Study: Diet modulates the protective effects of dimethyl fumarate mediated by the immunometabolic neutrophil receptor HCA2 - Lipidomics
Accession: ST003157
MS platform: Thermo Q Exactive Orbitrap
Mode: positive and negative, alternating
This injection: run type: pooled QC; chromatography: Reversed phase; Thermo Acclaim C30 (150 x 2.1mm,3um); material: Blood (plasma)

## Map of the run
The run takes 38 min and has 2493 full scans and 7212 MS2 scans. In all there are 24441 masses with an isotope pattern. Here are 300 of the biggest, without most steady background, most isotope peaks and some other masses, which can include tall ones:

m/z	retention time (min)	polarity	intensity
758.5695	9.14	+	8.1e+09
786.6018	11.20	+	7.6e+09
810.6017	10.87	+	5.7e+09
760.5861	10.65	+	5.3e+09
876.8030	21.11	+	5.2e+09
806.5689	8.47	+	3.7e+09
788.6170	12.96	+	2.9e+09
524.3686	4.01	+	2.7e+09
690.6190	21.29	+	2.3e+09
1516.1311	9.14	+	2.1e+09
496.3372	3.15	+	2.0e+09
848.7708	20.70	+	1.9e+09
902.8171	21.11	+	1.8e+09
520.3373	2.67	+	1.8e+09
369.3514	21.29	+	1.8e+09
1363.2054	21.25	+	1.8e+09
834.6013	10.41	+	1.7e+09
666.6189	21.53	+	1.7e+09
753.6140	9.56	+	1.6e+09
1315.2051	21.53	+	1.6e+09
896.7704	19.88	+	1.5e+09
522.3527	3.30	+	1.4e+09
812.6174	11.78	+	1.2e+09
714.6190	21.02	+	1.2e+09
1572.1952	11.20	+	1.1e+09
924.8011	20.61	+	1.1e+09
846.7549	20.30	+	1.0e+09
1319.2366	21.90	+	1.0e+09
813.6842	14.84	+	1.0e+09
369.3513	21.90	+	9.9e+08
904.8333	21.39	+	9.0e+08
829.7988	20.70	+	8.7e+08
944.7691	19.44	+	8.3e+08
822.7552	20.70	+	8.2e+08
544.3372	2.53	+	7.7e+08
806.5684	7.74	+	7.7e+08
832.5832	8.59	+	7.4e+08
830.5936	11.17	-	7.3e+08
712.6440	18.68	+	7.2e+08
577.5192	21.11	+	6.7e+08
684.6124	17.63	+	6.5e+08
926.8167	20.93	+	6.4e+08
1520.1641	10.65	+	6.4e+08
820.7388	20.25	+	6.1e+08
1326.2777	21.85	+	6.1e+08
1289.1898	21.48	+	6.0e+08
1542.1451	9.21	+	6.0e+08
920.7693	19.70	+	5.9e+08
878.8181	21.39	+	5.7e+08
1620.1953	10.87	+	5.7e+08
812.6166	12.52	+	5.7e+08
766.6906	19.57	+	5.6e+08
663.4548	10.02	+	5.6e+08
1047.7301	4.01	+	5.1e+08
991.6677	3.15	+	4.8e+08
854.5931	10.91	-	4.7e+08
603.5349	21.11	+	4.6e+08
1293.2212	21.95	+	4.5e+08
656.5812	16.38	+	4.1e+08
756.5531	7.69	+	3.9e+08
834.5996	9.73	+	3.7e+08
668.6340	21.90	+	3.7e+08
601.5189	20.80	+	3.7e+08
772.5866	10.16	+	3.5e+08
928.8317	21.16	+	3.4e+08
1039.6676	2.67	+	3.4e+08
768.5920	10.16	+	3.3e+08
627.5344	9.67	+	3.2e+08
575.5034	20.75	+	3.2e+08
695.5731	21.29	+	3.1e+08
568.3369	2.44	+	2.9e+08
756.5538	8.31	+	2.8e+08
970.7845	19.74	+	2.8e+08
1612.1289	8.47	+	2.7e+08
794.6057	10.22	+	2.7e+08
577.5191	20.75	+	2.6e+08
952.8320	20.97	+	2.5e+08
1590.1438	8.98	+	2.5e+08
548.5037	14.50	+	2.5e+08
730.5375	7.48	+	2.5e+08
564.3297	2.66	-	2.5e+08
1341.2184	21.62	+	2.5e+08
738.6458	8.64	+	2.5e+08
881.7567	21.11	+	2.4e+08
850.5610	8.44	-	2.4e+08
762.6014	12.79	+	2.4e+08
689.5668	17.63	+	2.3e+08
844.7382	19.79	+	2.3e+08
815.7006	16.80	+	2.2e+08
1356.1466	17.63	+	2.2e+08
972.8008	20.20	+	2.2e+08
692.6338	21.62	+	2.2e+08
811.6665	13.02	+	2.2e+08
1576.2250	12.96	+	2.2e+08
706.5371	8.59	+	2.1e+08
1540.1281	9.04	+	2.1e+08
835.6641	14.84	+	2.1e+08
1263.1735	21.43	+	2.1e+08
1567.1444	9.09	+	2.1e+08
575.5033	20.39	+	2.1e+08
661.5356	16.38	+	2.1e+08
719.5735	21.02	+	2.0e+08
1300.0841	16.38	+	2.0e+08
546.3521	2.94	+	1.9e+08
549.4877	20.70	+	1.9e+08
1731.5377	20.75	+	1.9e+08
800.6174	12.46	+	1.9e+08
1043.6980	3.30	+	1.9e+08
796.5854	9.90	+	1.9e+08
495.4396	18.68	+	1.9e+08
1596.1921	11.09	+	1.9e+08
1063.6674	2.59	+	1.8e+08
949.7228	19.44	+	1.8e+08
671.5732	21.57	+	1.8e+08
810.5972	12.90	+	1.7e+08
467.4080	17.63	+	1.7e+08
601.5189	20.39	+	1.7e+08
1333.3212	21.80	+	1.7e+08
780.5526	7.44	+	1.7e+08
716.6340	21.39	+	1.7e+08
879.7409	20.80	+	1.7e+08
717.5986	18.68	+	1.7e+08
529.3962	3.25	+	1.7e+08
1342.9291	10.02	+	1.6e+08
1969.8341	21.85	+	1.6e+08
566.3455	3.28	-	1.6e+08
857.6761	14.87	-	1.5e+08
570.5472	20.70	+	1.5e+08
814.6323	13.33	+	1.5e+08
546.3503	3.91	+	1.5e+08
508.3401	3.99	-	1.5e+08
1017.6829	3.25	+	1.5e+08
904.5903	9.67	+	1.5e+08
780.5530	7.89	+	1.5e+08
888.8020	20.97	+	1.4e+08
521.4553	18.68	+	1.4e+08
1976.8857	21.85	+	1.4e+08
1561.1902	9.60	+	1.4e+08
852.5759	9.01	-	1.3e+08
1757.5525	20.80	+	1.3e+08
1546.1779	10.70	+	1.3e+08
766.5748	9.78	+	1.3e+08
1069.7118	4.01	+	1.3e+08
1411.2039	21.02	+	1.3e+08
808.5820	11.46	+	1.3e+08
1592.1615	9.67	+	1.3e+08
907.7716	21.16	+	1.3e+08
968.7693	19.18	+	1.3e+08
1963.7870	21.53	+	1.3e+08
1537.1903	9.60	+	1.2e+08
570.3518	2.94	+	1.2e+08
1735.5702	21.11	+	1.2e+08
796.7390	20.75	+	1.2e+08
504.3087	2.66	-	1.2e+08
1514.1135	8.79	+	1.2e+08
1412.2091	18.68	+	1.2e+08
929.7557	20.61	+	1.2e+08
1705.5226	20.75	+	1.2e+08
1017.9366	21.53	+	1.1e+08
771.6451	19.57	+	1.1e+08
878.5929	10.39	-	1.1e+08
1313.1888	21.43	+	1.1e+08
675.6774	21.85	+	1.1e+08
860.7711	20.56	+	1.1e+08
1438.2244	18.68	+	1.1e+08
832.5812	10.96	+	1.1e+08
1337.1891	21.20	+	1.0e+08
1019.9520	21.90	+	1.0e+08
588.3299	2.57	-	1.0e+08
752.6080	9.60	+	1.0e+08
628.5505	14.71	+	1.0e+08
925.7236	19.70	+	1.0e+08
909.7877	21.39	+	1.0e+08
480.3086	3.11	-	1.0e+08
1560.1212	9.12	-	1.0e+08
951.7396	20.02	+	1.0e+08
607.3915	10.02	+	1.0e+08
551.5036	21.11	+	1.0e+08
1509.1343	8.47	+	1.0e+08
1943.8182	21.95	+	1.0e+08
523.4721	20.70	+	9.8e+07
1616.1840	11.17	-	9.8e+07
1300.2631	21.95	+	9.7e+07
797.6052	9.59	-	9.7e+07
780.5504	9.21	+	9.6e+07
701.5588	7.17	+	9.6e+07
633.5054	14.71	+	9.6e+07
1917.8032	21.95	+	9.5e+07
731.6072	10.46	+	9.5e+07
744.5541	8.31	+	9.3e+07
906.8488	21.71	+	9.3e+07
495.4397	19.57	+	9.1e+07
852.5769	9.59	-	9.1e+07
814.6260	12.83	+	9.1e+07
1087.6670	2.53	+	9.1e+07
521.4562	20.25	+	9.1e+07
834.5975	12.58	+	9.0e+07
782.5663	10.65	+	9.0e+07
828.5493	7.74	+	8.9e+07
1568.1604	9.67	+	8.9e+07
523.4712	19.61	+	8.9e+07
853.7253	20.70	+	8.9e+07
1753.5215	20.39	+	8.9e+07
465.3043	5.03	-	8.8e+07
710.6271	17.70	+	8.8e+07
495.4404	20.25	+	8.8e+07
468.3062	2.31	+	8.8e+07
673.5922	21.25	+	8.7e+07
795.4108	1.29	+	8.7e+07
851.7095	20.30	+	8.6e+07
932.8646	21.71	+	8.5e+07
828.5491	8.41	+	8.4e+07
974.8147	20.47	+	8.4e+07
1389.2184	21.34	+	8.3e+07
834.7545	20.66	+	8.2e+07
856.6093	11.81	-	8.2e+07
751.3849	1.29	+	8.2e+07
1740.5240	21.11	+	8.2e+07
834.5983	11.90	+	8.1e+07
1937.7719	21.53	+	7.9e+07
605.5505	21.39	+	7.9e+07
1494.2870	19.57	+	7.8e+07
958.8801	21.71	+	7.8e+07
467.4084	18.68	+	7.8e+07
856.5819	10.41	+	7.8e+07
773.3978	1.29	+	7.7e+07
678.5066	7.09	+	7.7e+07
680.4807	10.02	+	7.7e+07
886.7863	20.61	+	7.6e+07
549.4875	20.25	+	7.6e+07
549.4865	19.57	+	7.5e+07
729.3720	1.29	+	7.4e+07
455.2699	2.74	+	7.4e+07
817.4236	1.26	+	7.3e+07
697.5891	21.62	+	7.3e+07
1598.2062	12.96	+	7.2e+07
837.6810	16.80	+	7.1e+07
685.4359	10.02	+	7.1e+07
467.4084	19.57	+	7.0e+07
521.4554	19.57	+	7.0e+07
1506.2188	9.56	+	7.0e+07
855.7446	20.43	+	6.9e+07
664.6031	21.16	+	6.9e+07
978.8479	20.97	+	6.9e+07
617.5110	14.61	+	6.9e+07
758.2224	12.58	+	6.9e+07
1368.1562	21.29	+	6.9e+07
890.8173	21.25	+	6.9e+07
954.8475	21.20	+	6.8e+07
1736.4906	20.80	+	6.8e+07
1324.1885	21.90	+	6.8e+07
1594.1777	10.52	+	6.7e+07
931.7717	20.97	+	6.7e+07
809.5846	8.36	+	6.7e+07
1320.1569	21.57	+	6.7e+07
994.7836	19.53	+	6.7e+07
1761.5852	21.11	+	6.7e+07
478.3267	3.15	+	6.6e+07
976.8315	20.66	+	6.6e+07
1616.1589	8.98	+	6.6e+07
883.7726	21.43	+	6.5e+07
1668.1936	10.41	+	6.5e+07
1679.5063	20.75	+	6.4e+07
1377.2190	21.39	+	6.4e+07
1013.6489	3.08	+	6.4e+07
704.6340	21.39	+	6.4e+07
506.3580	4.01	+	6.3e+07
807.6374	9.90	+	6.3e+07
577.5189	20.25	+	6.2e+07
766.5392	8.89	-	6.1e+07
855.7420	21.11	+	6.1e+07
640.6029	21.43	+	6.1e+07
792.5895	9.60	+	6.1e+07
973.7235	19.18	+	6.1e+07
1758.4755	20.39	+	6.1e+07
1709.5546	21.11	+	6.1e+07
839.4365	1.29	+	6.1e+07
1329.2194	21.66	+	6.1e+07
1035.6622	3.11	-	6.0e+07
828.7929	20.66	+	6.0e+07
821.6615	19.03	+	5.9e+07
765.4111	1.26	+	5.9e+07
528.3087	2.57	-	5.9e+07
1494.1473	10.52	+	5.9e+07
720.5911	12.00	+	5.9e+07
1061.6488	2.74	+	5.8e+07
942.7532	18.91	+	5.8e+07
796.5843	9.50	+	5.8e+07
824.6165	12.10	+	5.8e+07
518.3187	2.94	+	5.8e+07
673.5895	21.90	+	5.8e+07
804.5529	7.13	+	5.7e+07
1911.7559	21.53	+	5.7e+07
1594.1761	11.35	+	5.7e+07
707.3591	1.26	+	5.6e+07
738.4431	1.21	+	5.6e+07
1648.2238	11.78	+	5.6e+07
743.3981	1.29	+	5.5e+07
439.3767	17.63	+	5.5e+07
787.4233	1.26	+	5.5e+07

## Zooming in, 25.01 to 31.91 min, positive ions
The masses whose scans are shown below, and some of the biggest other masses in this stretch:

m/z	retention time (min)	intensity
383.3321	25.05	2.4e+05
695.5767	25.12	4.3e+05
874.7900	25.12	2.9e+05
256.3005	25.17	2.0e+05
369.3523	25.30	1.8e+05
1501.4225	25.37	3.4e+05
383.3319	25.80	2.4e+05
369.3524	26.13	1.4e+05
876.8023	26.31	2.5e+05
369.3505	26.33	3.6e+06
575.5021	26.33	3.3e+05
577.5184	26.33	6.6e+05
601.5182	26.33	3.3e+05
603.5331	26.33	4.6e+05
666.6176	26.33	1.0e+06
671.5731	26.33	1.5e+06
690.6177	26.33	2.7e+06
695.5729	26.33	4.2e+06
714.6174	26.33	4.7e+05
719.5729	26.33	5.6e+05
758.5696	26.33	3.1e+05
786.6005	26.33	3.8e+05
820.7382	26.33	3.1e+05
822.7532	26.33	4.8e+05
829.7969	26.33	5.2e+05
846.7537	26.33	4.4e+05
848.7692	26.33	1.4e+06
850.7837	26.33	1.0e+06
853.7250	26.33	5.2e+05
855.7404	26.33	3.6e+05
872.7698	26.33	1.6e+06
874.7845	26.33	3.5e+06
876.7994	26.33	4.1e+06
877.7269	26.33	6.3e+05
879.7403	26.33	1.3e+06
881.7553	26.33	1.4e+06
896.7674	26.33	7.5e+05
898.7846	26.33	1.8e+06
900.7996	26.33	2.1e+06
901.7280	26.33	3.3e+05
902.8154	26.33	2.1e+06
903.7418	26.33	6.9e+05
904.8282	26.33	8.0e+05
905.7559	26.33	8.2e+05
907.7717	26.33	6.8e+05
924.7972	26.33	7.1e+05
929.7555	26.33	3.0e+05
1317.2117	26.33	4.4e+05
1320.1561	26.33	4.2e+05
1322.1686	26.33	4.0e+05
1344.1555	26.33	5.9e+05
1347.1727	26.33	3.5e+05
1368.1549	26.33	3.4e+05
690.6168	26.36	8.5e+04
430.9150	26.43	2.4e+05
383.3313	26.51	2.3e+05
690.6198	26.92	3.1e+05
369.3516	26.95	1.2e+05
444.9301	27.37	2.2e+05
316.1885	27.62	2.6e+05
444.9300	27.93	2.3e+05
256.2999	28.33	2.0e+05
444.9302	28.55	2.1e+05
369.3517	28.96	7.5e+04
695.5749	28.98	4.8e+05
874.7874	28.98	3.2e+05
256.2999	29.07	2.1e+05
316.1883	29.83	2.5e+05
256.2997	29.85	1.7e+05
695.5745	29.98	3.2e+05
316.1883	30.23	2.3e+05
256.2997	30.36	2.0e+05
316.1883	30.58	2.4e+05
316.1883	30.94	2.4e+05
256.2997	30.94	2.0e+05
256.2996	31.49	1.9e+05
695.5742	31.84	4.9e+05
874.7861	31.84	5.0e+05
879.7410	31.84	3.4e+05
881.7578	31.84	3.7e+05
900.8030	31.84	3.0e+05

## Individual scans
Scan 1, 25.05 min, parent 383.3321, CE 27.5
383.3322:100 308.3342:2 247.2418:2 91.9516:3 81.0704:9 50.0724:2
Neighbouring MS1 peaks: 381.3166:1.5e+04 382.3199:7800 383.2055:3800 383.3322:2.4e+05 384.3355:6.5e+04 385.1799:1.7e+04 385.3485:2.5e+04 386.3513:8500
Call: The ion is C27H43O+. This scan alone may not settle the call. (p = 0.94).
Chance of each structure:
0.29 7-Oxocholesterol, CC(C)CCCC(C)C1CCC2C3C(=O)C=C4CC(O)CCC4(C)C3CCC12C as [M+H-H2O]+
0.05 CC(C)CCCC(C)C1CCC2C3=CC=C4CC(O)CCC4(C)C3=CCC21C as [M+H]+
0.04 20,22-dihydroxycholesterol, CC(C)CCC(O)C(C)(O)C1CCC2C3CC=C4CC(O)CCC4(C)C3CCC21C as [M+H-2H2O]+
0.62 not listed
Peak formulas, by exact mass:
383.3322 precursor
247.2418 C18H31+
81.0704 C6H9+

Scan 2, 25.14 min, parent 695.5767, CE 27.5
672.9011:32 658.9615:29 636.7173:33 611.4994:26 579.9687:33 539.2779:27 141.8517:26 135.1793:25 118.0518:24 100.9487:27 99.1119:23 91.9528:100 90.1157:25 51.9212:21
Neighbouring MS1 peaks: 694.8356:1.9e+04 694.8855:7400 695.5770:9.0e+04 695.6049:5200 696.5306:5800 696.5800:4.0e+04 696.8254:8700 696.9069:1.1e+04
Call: Likely inorganic or metal-containing ion. (p = 0.65)

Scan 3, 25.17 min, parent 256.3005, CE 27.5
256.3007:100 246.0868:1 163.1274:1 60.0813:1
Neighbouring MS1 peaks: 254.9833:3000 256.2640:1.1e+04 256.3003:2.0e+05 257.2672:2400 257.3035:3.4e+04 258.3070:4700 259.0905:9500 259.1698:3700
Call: The ion is C17H38N+.

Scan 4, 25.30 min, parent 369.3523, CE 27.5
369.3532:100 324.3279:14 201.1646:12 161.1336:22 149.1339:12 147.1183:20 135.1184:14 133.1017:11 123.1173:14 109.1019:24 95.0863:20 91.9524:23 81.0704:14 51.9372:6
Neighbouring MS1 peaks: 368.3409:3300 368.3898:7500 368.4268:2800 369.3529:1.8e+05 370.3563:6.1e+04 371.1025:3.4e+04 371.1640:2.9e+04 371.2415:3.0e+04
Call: Tentatively 5-beta-cholestan-3-beta,6-beta-diol, CC(C)CCCC(C)C1CCC2C3CC(O)C4CC(O)CCC4(C)C3CCC12C or a related isomer (C27H48O2, [M+H-2H2O]+). (p = 0.65).
Peak formulas, by exact mass:
369.3532 precursor
201.1646 C15H21+
161.1336 C12H17+
149.1339 C11H17+
147.1183 C11H15+
135.1184 C10H15+
133.1017 C10H13+
123.1173 C9H15+
109.1019 C8H13+
95.0863 C7H11+
81.0704 C6H9+

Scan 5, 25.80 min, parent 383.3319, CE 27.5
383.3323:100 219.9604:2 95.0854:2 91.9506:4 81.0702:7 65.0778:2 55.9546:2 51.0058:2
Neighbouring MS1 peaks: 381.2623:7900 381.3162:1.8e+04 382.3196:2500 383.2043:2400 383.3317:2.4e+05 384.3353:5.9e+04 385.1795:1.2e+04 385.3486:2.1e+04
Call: Best ion formula, uncertain: C27H43O+.

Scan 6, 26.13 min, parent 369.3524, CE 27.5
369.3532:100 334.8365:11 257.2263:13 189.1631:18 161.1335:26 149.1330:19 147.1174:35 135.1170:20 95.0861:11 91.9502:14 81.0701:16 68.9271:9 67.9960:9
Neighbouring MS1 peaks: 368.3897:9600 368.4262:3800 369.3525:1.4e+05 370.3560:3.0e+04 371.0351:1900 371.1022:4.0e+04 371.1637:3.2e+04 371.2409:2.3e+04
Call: Best ion formula, uncertain: C27H45+. (p = 0.76).
Chance of each structure:
0.08 CC(C)=CCCC(C)C1CCC2C3CC=C4CCCCC4(C)C3CCC12C as [M+H]+
0.06 Cholesterol, CC(C)CCCC(C)C1CCC2C3CC=C4CC(O)CCC4(C)C3CCC12C as [M+H-H2O]+
0.04 C=CC(C(C)C)C(C)C1CCC2C3CC=C4CCCCC4(C)C3CCC12C as [M+H]+
0.82 not listed
Peak formulas, by exact mass:
369.3532 precursor
257.2263 C19H29+
161.1335 C12H17+
149.1330 C11H17+
147.1174 C11H15+
135.1170 C10H15+
95.0861 C7H11+
81.0701 C6H9+

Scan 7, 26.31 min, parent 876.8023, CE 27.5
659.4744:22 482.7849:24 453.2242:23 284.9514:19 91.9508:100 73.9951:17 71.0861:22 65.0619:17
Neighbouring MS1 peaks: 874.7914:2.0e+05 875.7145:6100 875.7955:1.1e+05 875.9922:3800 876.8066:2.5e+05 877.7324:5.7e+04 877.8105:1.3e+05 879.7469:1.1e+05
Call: Best ion formula, uncertain: C55H106NO6+. This scan alone may not settle the call. Some main peaks are unassigned, so the spectrum may be mixed.

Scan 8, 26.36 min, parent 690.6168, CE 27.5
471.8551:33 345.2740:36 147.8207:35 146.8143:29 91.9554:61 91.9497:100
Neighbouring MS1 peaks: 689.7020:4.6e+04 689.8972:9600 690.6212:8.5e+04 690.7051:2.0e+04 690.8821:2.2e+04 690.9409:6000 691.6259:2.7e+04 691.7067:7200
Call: Likely inorganic or metal-containing ion. (p = 0.65)

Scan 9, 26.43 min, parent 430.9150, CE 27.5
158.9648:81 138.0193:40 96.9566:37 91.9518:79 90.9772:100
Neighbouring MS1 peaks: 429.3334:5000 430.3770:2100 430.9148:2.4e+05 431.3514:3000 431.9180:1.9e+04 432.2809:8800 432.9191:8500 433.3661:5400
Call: Likely salt cluster ion. (p = 0.65)

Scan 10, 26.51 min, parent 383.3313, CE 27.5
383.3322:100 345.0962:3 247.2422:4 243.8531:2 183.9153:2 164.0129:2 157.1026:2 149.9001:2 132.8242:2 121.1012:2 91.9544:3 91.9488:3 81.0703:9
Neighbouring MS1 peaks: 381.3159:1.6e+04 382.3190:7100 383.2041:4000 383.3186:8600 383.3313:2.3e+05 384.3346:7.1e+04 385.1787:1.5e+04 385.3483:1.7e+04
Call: Small ions: 157.1026 C12H13+, 121.1012 C9H13+, 81.0703 C6H9+. Formula: undetermined. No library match.

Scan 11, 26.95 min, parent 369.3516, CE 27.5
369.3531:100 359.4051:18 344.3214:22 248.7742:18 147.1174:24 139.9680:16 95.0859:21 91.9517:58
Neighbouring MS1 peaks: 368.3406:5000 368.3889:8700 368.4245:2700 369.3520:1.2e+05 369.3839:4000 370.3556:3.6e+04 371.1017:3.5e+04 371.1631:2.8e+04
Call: Best ion formula, uncertain: C27H45+. This scan alone may not settle the call.

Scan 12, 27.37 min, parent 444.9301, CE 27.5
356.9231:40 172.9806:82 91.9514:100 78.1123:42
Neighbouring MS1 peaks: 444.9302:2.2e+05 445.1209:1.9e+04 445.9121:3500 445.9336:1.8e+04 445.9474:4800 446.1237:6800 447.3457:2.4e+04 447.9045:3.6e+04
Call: Likely inorganic or metal-containing ion. (p = 0.65)

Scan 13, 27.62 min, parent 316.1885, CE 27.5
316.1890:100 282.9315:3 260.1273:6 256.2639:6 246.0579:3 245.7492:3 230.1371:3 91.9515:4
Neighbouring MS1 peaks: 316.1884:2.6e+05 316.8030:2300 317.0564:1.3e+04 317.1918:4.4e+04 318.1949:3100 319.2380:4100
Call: Best ion formula, uncertain: C17H27NNaO3+. This scan alone may not settle the call.

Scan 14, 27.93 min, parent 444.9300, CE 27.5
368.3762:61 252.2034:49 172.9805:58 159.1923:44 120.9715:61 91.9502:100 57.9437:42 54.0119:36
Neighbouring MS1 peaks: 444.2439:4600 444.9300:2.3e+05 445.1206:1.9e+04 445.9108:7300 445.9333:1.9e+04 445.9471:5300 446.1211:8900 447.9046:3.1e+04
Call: Likely inorganic or metal-containing ion. This scan alone may not settle the call. (p = 0.78)

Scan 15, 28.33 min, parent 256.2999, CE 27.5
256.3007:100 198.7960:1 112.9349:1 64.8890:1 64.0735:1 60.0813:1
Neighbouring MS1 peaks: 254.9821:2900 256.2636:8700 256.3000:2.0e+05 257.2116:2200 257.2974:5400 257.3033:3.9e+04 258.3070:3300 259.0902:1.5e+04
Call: The ion is C17H38N+.

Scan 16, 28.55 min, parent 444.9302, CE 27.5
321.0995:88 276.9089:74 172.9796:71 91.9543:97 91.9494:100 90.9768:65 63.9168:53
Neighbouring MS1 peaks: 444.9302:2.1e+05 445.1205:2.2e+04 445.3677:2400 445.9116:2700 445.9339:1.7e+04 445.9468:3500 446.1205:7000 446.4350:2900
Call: Likely inorganic or metal-containing ion. (p = 0.80)

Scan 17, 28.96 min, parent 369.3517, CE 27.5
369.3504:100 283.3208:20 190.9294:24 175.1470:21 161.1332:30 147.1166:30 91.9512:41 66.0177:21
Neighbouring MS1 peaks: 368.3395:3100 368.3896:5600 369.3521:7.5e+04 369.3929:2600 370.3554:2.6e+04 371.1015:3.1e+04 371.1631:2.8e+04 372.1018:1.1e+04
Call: The ion is C27H45+. This scan alone may not settle the call.

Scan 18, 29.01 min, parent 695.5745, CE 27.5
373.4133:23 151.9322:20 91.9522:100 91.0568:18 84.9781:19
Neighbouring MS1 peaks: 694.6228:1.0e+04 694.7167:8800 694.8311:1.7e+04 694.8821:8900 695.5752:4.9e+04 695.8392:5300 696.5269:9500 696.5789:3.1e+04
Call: Likely inorganic or metal-containing ion. (p = 0.65)

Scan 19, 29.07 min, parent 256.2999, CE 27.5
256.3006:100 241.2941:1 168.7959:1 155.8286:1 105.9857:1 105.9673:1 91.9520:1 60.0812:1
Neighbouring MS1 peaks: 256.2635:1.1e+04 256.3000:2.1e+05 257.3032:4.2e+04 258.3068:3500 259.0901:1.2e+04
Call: Best ion formula, uncertain: C17H38N+.

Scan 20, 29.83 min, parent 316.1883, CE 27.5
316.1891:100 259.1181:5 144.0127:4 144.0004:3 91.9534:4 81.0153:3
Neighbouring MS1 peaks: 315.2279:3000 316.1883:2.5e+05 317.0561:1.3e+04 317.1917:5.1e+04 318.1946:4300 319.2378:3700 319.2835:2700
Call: Best ion formula, uncertain: C17H27NNaO3+.

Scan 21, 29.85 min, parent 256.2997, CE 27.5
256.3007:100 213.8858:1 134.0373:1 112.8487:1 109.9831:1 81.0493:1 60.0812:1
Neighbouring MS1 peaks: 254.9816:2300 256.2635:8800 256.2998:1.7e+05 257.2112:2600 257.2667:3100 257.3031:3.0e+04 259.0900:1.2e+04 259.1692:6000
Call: The ion is C17H38N+.

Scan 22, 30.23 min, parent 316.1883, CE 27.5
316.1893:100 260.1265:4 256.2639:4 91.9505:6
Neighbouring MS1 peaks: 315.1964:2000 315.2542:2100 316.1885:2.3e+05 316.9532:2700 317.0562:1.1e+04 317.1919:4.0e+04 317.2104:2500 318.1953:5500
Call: Best ion formula, uncertain: C17H27NNaO3+. This scan alone may not settle the call.

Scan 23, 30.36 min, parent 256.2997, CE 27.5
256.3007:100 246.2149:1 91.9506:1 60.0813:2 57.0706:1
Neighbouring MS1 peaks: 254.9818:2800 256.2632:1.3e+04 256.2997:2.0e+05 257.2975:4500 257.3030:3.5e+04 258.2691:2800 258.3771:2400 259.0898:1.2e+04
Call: Tentatively Trimethyltetradecylammonium, CCCCCCCCCCCCCC[N+](C)(C)C or a related isomer (C17H38N, [M]+). (p = 0.69).
Chance of each structure for C17H38N [M]+:
0.38 Trimethyltetradecylammonium, CCCCCCCCCCCCCC[N+](C)(C)C
0.62 not listed
Peak formulas, by exact mass:
256.3007 precursor
60.0813 C3H10N+
57.0706 C4H9+

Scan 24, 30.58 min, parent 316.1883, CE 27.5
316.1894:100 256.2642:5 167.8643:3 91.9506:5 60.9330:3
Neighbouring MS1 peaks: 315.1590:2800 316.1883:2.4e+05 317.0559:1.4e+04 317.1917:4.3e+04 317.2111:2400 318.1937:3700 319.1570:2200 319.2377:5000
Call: Best ion formula, uncertain: C17H27NNaO3+. This scan alone may not settle the call.

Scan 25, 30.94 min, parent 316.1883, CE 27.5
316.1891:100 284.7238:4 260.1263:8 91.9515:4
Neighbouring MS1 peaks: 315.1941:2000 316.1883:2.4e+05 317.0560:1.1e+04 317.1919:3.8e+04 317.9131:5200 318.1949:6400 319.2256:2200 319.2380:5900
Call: Best ion formula, uncertain: C17H27NNaO3+. (p = 0.88).
Peak formulas, by exact mass:
316.1891 precursor
260.1263 C13H19NNaO3+ (C4H8 lost)

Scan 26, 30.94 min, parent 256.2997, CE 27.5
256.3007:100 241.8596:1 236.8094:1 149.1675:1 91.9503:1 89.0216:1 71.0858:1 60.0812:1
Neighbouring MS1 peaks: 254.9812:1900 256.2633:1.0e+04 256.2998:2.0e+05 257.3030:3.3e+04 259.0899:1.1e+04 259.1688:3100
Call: The ion is C17H38N+.

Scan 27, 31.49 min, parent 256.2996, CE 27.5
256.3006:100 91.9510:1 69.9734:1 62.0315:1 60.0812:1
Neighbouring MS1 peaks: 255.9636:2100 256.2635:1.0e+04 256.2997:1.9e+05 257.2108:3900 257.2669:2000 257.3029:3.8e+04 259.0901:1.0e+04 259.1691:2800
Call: The ion is C17H38N+.

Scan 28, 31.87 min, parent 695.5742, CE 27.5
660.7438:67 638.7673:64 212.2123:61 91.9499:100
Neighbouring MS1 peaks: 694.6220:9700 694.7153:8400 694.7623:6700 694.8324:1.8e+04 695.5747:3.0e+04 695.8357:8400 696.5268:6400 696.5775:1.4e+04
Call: Likely inorganic or metal-containing ion. (p = 0.65)

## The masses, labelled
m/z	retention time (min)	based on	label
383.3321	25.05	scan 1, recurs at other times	probably C27H43O+ (perhaps background, or a peak's tail)
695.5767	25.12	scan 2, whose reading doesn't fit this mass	unlabelled
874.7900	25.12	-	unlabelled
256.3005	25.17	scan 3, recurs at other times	probably C17H38N+ (perhaps background, or a peak's tail)
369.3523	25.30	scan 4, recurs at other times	tentatively 5-beta-cholestan-3-beta,6-beta-diol or an isomer, C27H48O2 [M+H-2H2O]+ (perhaps background, or a peak's tail)
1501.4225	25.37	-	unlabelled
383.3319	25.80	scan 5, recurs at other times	tentatively C27H43O+ (perhaps background, or a peak's tail)
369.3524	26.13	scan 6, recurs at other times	tentatively C27H45+ (perhaps background, or a peak's tail)
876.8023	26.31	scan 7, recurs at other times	tentatively C55H106NO6+ (the spectrum may be mixed) (perhaps background, or a peak's tail)
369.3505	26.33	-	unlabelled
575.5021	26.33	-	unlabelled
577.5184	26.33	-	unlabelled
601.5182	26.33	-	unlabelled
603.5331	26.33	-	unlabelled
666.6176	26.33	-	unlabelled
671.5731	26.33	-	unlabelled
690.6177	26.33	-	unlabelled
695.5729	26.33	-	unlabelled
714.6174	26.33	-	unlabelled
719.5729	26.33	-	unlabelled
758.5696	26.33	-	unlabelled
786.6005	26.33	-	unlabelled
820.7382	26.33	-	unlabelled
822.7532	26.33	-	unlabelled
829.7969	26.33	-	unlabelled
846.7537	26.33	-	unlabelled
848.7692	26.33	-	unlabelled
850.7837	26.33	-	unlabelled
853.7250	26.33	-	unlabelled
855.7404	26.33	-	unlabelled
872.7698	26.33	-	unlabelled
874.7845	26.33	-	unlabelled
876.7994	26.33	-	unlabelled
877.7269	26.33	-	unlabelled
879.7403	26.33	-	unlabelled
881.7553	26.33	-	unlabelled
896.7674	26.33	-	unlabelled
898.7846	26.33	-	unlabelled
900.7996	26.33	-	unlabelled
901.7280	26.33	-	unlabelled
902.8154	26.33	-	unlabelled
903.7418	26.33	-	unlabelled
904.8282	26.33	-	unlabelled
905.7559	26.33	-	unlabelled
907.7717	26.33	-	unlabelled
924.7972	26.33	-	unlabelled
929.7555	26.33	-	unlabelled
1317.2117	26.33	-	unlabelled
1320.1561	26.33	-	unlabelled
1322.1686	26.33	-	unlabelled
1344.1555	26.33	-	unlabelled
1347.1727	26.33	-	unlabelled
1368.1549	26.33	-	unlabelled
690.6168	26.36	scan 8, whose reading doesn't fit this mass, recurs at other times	unlabelled (perhaps background, or a peak's tail)
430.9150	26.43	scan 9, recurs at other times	probably a salt cluster ion (perhaps background, or a peak's tail)
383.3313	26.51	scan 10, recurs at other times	unlabelled (perhaps background, or a peak's tail)
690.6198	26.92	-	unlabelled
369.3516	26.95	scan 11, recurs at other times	tentatively C27H45+ (perhaps background, or a peak's tail)
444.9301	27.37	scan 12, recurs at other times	probably an inorganic or metal-containing ion (perhaps background, or a peak's tail)
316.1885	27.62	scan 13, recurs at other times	tentatively C17H27NNaO3+ (perhaps background, or a peak's tail)
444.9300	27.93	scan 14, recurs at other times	probably an inorganic or metal-containing ion (perhaps background, or a peak's tail)
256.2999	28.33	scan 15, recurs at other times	probably C17H38N+ (perhaps background, or a peak's tail)
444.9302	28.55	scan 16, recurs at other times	probably an inorganic or metal-containing ion (perhaps background, or a peak's tail)
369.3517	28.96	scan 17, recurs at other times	probably C27H45+ (perhaps background, or a peak's tail)
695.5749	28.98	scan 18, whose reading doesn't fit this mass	unlabelled
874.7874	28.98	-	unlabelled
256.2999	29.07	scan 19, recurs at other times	tentatively C17H38N+ (perhaps background, or a peak's tail)
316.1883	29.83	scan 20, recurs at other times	tentatively C17H27NNaO3+ (perhaps background, or a peak's tail)
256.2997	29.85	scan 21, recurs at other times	probably C17H38N+ (perhaps background, or a peak's tail)
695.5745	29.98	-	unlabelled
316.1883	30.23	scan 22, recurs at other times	tentatively C17H27NNaO3+ (perhaps background, or a peak's tail)
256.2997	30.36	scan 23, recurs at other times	tentatively Trimethyltetradecylammonium or an isomer, C17H38N [M]+, usually a lab contaminant (perhaps background, or a peak's tail)
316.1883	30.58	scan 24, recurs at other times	tentatively C17H27NNaO3+ (perhaps background, or a peak's tail)
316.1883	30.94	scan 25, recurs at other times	tentatively C17H27NNaO3+ (perhaps background, or a peak's tail)
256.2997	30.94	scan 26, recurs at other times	probably C17H38N+ (perhaps background, or a peak's tail)
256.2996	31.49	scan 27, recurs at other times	probably C17H38N+ (perhaps background, or a peak's tail)
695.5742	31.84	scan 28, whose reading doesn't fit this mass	unlabelled
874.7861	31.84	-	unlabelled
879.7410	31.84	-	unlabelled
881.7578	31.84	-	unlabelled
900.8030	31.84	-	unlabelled